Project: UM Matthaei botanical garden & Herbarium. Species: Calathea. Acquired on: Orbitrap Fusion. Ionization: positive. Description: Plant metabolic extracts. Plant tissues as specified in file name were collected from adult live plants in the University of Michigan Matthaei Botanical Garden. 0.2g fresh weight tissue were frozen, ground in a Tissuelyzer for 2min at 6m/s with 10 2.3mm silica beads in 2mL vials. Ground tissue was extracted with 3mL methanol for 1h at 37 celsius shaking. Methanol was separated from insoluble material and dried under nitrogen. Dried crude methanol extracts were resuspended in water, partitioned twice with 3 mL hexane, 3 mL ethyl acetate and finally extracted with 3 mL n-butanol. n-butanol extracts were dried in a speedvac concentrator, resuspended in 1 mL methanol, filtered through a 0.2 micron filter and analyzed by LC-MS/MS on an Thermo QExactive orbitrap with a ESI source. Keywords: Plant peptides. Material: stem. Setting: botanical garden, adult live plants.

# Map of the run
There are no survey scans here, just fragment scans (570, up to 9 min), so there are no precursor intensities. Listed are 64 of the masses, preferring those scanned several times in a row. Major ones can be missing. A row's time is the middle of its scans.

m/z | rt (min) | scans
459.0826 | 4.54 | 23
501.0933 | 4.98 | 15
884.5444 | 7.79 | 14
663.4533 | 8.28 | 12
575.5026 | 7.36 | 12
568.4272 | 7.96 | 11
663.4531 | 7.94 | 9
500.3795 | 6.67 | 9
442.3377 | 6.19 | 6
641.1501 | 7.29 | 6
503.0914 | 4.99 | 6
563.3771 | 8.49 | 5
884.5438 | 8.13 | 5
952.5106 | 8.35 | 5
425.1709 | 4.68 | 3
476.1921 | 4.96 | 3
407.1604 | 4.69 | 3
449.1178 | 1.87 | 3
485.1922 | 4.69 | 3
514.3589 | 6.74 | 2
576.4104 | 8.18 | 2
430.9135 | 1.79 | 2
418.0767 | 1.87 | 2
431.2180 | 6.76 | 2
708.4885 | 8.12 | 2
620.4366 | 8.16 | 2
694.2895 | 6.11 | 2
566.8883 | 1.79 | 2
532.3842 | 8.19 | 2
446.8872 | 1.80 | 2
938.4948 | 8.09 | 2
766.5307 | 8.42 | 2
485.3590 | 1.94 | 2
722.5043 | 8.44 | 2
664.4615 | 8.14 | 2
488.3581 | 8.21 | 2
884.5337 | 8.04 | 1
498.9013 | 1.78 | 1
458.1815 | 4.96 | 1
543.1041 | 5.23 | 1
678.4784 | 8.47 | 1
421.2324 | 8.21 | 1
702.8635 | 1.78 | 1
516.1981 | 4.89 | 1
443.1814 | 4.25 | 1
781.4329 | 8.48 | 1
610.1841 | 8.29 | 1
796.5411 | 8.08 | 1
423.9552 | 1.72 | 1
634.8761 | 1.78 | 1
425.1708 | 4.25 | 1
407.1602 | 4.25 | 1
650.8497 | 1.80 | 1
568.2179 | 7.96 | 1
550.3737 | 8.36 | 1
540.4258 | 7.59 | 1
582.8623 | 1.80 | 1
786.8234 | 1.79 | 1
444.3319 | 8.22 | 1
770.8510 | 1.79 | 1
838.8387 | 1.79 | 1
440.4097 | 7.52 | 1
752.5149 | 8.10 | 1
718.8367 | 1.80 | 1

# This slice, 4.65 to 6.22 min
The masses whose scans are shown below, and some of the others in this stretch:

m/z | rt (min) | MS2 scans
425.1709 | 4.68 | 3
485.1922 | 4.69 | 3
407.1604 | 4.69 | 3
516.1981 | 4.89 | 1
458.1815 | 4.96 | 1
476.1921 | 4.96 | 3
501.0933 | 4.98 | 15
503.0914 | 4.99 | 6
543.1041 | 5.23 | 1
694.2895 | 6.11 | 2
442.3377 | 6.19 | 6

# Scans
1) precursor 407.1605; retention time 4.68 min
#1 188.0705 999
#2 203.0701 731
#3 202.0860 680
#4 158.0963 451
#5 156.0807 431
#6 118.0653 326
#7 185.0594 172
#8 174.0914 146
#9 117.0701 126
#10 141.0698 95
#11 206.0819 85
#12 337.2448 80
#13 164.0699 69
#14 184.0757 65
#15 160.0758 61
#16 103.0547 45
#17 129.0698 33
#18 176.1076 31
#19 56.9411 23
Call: Ion formula C23H23N2O5+; adduct and structure open. This ion alone may not settle the call. Confidence 0.93.
Peak formulas, by exact mass: 103.0547: C8H7+; 117.0701: C9H9+; 118.0653: C8H8N+; 141.0698: C11H9+; 156.0807: C11H10N+; 158.0963: C11H12N+; 160.0758: C10H10NO+; 164.0699: C9H10NO2+; 174.0914: C11H12NO+; 184.0757: C12H10NO+; 185.0594: C12H9O2+; 188.0705: C11H10NO2+; 202.0860: C12H12NO2+; 203.0701: C12H11O3+; 206.0819: C11H12NO3+

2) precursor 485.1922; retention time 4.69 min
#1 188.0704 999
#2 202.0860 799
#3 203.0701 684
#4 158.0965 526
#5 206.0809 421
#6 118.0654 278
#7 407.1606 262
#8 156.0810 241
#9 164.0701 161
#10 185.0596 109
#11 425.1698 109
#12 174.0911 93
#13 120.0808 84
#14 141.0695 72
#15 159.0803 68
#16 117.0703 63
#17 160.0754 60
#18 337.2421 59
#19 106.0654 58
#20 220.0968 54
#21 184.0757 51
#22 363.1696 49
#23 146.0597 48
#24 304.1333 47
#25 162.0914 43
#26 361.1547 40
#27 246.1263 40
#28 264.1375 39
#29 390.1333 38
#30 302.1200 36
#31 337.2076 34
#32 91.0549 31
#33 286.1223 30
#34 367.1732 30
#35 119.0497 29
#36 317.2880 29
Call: [M+H]+ of C25H28N2O8; a weak lead is CC(=O)OC(c1ccccc1)C(NC(=O)C1(N)CCC(O)(c2ccccc2)C1OC(C)=O)C(=O)O or something close to it. Confidence 0.52. Likely class: Carboxylic acids and derivatives.
Structure candidates for C25H28N2O8 [M+H]+, most likely first: CC(=O)OC(c1ccccc1)C(NC(=O)C1(N)CCC(O)(c2ccccc2)C1OC(C)=O)C(=O)O 0.38; none of these 0.62
Peak formulas, by exact mass: 106.0654: C7H8N+; 117.0703: C9H9+; 118.0654: C8H8N+; 120.0808: C8H10N+; 141.0695: C11H9+; 146.0597: C9H8NO+; 156.0810: C11H10N+; 158.0965: C11H12N+; 159.0803: C11H11O+; 160.0754: C10H10NO+; 162.0914: C10H12NO+; 164.0701: C9H10NO2+; 174.0911: C11H12NO+; 184.0757: C12H10NO+; 185.0596: C12H9O2+; 188.0704: C11H10NO2+; 202.0860: C12H12NO2+; 203.0701: C12H11O3+; 206.0809: C11H12NO3+; 220.0968: C12H14NO3+; 304.1333: C20H18NO2+; 361.1547: C22H21N2O3+; 363.1696: C22H23N2O3+; 407.1606: C23H23N2O5+ (loss of C2H6O3); 425.1698: C23H25N2O6+ (loss of C2H4O2)

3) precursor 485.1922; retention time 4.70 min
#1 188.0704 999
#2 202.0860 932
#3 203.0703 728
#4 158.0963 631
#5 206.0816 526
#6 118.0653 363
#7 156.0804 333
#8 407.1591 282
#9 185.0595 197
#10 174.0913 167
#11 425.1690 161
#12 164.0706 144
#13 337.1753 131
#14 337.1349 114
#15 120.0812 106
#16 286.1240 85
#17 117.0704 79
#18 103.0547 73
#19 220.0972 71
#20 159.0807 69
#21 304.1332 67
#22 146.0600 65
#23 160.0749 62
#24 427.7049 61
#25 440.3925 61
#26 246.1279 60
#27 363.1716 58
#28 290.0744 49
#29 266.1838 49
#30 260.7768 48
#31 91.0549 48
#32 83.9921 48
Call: [M+H]+ of C25H28N2O8; a weak lead is CC(=O)OC(c1ccccc1)C(NC(=O)C1(N)CCC(O)(c2ccccc2)C1OC(C)=O)C(=O)O or something close to it. Confidence 0.52. Likely class: Carboxylic acids and derivatives.
Structure candidates for C25H28N2O8 [M+H]+, most likely first: CC(=O)OC(c1ccccc1)C(NC(=O)C1(N)CCC(O)(c2ccccc2)C1OC(C)=O)C(=O)O 0.38; none of these 0.62
Peak formulas, by exact mass: 91.0549: C7H7+; 103.0547: C8H7+; 117.0704: C9H9+; 118.0653: C8H8N+; 120.0812: C8H10N+; 146.0600: C9H8NO+; 156.0804: C11H10N+; 158.0963: C11H12N+; 159.0807: C11H11O+; 160.0749: C10H10NO+; 164.0706: C9H10NO2+; 174.0913: C11H12NO+; 185.0595: C12H9O2+; 188.0704: C11H10NO2+; 202.0860: C12H12NO2+; 203.0703: C12H11O3+; 206.0816: C11H12NO3+; 220.0972: C12H14NO3+; 246.1279: C18H16N+; 286.1240: C20H16NO+; 304.1332: C20H18NO2+; 337.1349: C23H17N2O+; 337.1753: C17H25N2O5+; 363.1716: C22H23N2O3+; 407.1591: C23H23N2O5+ (loss of C2H6O3); 425.1690: C23H25N2O6+ (loss of C2H4O2)

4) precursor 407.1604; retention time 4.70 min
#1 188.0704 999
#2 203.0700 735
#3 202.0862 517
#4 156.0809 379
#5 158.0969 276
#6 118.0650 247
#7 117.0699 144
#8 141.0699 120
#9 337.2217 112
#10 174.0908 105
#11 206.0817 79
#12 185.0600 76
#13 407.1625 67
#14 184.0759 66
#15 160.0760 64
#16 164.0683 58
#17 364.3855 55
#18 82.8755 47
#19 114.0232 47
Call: Ion formula C23H23N2O5+; adduct and structure open. This ion alone may not settle the call. Confidence 0.92.
Peak formulas, by exact mass: 117.0699: C9H9+; 118.0650: C8H8N+; 141.0699: C11H9+; 156.0809: C11H10N+; 158.0969: C11H12N+; 160.0760: C10H10NO+; 174.0908: C11H12NO+; 184.0759: C12H10NO+; 185.0600: C12H9O2+; 188.0704: C11H10NO2+; 202.0862: C12H12NO2+; 203.0700: C12H11O3+; 206.0817: C11H12NO3+; 407.1625: C23H23N2O5+ (precursor)

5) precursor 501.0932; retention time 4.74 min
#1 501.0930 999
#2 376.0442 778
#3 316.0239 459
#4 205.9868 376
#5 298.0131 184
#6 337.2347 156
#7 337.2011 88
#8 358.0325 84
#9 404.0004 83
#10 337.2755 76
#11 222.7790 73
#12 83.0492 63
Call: Precursor loses C8H13NO5 to 298.0131. Low-mass fragments fit 83.0492 C5H7O+. No formula scored well. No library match.

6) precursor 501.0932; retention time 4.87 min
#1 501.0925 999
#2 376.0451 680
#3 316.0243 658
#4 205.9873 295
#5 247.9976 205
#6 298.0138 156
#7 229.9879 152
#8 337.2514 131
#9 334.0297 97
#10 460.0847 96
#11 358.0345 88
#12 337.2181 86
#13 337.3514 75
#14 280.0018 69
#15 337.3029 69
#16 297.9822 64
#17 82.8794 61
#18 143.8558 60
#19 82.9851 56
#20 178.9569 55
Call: Precursor loses C8H13NO5 to 298.0138. No formula scored well. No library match.

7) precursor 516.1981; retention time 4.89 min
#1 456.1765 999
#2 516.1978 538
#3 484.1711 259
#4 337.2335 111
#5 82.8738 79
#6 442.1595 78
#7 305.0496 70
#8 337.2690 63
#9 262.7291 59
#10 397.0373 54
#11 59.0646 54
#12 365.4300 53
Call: Precursor loses CH4O to 484.1711, C2H4O2 to 456.1765. No formula scored well. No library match.

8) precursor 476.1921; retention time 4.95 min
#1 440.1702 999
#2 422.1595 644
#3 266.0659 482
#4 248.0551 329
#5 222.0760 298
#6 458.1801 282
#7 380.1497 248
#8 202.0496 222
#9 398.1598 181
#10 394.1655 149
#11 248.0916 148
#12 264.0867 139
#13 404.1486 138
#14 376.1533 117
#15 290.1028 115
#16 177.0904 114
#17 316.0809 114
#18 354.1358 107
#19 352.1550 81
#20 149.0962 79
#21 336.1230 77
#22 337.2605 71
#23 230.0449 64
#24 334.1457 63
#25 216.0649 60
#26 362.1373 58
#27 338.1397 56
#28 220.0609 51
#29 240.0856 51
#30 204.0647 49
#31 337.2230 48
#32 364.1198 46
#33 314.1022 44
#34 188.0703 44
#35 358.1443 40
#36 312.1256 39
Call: Ion formula C24H30NO9+; adduct and structure open. Confidence 1.00.
Peak formulas, by exact mass: 149.0962: C10H13O+; 177.0904: C11H13O2+; 188.0703: C11H10NO2+; 202.0496: C11H8NO3+; 204.0647: C11H10NO3+; 216.0649: C12H10NO3+; 220.0609: C11H10NO4+; 222.0760: C11H12NO4+; 230.0449: C12H8NO4+; 248.0551: C12H10NO5+; 248.0916: C13H14NO4+; 264.0867: C13H14NO5+; 266.0659: C12H12NO6+; 290.1028: C15H16NO5+; 314.1022: C17H16NO5+; 316.0809: C16H14NO6+; 334.1457: C21H20NO3+; 338.1397: C20H20NO4+; 352.1550: C21H22NO4+; 354.1358: C20H20NO5+; 362.1373: C22H20NO4+; 364.1198: C21H18NO5+; 376.1533: C23H22NO4+; 380.1497: C22H22NO5+; 394.1655: C23H24NO5+; 398.1598: C22H24NO6+ (loss of C2H6O3); 404.1486: C24H22NO5+; 422.1595: C24H24NO6+ (loss of 3 H2O); 440.1702: C24H26NO7+ (loss of 2 H2O); 458.1801: C24H28NO8+ (loss of H2O)

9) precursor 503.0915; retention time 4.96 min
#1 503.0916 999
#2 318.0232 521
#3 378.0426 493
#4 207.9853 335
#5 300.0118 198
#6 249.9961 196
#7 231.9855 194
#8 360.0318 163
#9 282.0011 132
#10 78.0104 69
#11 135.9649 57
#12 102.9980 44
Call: Precursor loses C8H13NO5 to 300.0118. Candidate ion formulas, none certain: C15H24N2O15P+, score 0.11; C20H20N2NaO12+, score 0.10. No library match.

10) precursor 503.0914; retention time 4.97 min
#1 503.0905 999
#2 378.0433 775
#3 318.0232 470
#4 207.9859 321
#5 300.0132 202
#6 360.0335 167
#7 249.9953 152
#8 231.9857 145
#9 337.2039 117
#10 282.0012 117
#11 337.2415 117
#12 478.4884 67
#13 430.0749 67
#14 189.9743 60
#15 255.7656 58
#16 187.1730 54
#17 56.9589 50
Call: Precursor loses C8H13NO5 to 300.0132. Candidate ion formulas, none certain: C15H24N2O15P+, score 0.14; C20H20N2NaO12+, score 0.11. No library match.

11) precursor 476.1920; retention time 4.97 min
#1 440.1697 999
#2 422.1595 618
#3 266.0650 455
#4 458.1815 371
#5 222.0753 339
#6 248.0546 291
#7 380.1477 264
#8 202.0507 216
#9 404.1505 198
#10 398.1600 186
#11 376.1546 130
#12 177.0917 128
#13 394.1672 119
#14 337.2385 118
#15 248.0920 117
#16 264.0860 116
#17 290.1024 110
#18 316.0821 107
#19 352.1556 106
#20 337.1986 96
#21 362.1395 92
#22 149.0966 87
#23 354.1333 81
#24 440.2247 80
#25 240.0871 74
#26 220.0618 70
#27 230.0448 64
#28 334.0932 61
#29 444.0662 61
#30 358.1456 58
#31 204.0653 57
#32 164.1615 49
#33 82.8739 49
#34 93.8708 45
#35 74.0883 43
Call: Ion formula C24H30NO9+; adduct and structure open. Confidence 1.00.
Peak formulas, by exact mass: 149.0966: C10H13O+; 177.0917: C11H13O2+; 202.0507: C11H8NO3+; 204.0653: C11H10NO3+; 220.0618: C11H10NO4+; 222.0753: C11H12NO4+; 230.0448: C12H8NO4+; 240.0871: C11H14NO5+; 248.0546: C12H10NO5+; 248.0920: C13H14NO4+; 264.0860: C13H14NO5+; 266.0650: C12H12NO6+; 290.1024: C15H16NO5+; 316.0821: C16H14NO6+; 334.0932: C16H16NO7+; 352.1556: C21H22NO4+; 354.1333: C20H20NO5+; 358.1456: C23H20NO3+; 362.1395: C22H20NO4+; 376.1546: C23H22NO4+; 394.1672: C23H24NO5+; 398.1600: C22H24NO6+ (loss of C2H6O3); 404.1505: C24H22NO5+; 422.1595: C24H24NO6+ (loss of 3 H2O); 440.1697: C24H26NO7+ (loss of 2 H2O); 458.1815: C24H28NO8+ (loss of H2O)

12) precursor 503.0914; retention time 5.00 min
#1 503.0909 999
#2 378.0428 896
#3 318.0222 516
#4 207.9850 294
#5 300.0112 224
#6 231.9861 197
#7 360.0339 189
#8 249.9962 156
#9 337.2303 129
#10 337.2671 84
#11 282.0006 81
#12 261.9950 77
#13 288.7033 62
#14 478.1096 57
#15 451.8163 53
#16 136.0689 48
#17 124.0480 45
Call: Precursor loses C8H13NO5 to 300.0112. Candidate ion formulas, none certain: C15H24N2O15P+, score 0.12; C20H20N2NaO12+, score 0.10. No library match.

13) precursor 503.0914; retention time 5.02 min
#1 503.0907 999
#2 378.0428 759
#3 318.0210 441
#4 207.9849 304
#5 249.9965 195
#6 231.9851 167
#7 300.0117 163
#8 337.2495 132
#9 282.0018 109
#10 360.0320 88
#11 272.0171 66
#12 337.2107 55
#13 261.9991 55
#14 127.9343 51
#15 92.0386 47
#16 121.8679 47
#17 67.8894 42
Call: Precursor loses C8H13NO5 to 300.0117. Candidate ion formulas, none certain: C15H24N2O15P+, score 0.10. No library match.

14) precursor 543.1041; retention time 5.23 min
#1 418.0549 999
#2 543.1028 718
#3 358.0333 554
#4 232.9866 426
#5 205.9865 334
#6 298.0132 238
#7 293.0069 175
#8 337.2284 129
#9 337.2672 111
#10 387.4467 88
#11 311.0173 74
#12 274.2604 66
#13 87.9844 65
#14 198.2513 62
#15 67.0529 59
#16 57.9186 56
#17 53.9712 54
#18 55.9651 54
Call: Candidate ion formulas, none certain: C23H24N2NaO10S+, score 0.16. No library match.

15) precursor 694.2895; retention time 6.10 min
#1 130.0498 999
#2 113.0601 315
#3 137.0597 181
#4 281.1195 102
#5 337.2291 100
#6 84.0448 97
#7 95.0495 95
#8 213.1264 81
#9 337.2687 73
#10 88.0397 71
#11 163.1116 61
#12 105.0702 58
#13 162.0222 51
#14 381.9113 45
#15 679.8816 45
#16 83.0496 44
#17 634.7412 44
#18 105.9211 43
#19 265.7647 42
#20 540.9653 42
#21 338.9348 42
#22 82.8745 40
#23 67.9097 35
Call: Low-mass fragments fit 130.0498 C5H8NO3+, 113.0601 C6H9O2+, 105.0702 C8H9+, 95.0495 C6H7O+, 88.0397 C3H6NO2+, 84.0448 C4H6NO+. No formula scored well. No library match.

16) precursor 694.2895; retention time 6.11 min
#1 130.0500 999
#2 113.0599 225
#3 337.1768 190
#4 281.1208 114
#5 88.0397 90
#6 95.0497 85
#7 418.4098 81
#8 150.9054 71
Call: Low-mass fragments fit 130.0500 C5H8NO3+, 113.0599 C6H9O2+, 95.0497 C6H7O+, 88.0397 C3H6NO2+. No formula scored well. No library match.

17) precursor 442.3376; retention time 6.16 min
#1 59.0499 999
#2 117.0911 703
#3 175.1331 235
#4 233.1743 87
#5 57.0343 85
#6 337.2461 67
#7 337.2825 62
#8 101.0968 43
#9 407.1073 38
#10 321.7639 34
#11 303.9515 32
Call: [M+NH4]+ of C21H44O8, probably PPG (7), CC(O)COC(C)COC(C)COC(C)COC(C)COC(C)COC(C)CO. Confidence 0.85. Likely class: Organooxygen compounds.
Structure candidates for C21H44O8 [M+NH4]+, most likely first: PPG (7), CC(O)COC(C)COC(C)COC(C)COC(C)COC(C)COC(C)CO 0.85; CC(O)COCC(C)OCC(C)OCC(C)OCC(C)OCC(C)OCC(C)O 0.03; none of these 0.12
Peak formulas, by exact mass: 57.0343: C3H5O+; 59.0499: C3H7O+; 101.0968: C6H13O+; 117.0911: C6H13O2+; 175.1331: C9H19O3+; 233.1743: C12H25O4+

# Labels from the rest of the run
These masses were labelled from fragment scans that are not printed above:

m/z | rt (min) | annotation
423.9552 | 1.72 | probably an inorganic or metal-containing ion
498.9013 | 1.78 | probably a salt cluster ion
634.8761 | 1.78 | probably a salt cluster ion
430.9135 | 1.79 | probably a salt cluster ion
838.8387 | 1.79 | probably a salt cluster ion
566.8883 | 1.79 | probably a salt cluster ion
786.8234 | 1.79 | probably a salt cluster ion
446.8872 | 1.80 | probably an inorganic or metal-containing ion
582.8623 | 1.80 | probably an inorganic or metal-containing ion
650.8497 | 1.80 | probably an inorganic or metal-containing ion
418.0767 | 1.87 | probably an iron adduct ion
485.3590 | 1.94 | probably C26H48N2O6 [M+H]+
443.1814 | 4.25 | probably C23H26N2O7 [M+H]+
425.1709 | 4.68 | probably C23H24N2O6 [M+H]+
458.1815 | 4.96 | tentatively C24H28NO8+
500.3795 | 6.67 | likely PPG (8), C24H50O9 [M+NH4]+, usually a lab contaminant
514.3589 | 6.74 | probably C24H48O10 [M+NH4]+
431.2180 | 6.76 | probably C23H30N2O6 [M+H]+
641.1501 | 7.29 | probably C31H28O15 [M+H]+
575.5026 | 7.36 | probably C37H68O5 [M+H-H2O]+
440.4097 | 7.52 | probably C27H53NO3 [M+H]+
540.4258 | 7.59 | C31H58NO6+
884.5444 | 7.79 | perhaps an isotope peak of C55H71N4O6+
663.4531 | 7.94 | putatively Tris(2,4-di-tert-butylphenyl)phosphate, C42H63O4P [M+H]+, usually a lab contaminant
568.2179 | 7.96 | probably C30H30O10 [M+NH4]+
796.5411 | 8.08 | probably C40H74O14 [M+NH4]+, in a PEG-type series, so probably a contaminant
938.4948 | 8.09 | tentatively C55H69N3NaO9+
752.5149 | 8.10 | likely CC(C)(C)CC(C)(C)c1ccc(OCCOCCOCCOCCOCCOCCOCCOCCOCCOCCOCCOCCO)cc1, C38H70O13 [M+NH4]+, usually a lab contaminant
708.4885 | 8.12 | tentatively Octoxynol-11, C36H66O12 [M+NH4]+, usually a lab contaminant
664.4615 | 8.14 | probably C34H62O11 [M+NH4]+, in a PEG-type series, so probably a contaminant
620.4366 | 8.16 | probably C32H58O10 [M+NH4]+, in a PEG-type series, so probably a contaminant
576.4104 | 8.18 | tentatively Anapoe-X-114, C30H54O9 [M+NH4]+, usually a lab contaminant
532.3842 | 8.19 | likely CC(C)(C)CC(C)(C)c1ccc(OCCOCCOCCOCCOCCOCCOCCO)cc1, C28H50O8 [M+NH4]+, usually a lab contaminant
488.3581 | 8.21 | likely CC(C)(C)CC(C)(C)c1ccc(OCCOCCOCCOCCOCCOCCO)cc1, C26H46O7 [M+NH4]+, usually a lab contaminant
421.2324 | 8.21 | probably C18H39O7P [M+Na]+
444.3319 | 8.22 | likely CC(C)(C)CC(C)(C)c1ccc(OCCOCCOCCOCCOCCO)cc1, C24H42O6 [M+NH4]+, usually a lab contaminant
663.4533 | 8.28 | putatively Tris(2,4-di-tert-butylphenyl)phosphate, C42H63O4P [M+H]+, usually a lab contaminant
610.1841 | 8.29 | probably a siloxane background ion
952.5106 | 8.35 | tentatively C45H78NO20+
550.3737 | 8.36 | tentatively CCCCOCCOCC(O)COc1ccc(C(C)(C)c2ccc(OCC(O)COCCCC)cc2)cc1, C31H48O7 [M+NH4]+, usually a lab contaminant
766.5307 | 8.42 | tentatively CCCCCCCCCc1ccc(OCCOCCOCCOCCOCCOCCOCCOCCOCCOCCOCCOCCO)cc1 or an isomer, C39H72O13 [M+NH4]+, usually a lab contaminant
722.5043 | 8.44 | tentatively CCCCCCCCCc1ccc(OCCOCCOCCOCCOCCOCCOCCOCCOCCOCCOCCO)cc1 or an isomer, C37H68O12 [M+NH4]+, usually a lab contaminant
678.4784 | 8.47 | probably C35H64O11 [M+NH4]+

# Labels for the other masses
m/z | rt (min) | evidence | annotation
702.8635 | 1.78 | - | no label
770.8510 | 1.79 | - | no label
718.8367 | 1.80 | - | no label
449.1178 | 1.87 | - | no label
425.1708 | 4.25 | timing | probably [M+H-H2O]+ of the molecule that gives 443.1814 (C23H26N2O7)
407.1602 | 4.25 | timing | probably [M+H-2H2O]+ of the molecule that gives 443.1814 (C23H26N2O7)
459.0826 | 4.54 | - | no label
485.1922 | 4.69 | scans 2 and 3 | tentatively CC(=O)OC(c1ccccc1)C(NC(=O)C1(N)CCC(O)(c2ccccc2)C1OC(C)=O)C(=O)O or an isomer, C25H28N2O8 [M+H]+
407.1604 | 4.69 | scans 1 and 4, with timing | probably [M+H-H2O]+ of the molecule that gives 425.1709 (C23H24N2O6)
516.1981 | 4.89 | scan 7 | no label
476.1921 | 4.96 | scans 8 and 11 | C24H30NO9+
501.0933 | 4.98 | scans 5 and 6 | no label
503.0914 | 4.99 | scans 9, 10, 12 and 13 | no label
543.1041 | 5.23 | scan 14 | no label
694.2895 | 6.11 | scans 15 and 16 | no label
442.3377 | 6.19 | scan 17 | likely PPG (7), C21H44O8 [M+NH4]+, usually a lab contaminant
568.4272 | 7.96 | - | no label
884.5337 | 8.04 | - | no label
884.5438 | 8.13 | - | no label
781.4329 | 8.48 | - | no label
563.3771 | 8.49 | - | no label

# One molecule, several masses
- At 4.25 min, 3 masses probably come from one molecule, C23H26N2O7: 443.1814 [M+H]+, 425.1708 [M+H-H2O]+ and 407.1602 [M+H-2H2O]+.
- At 4.68 min, 2 masses probably come from one molecule, C23H24N2O6: 425.1709 [M+H]+ and 407.1604 [M+H-H2O]+.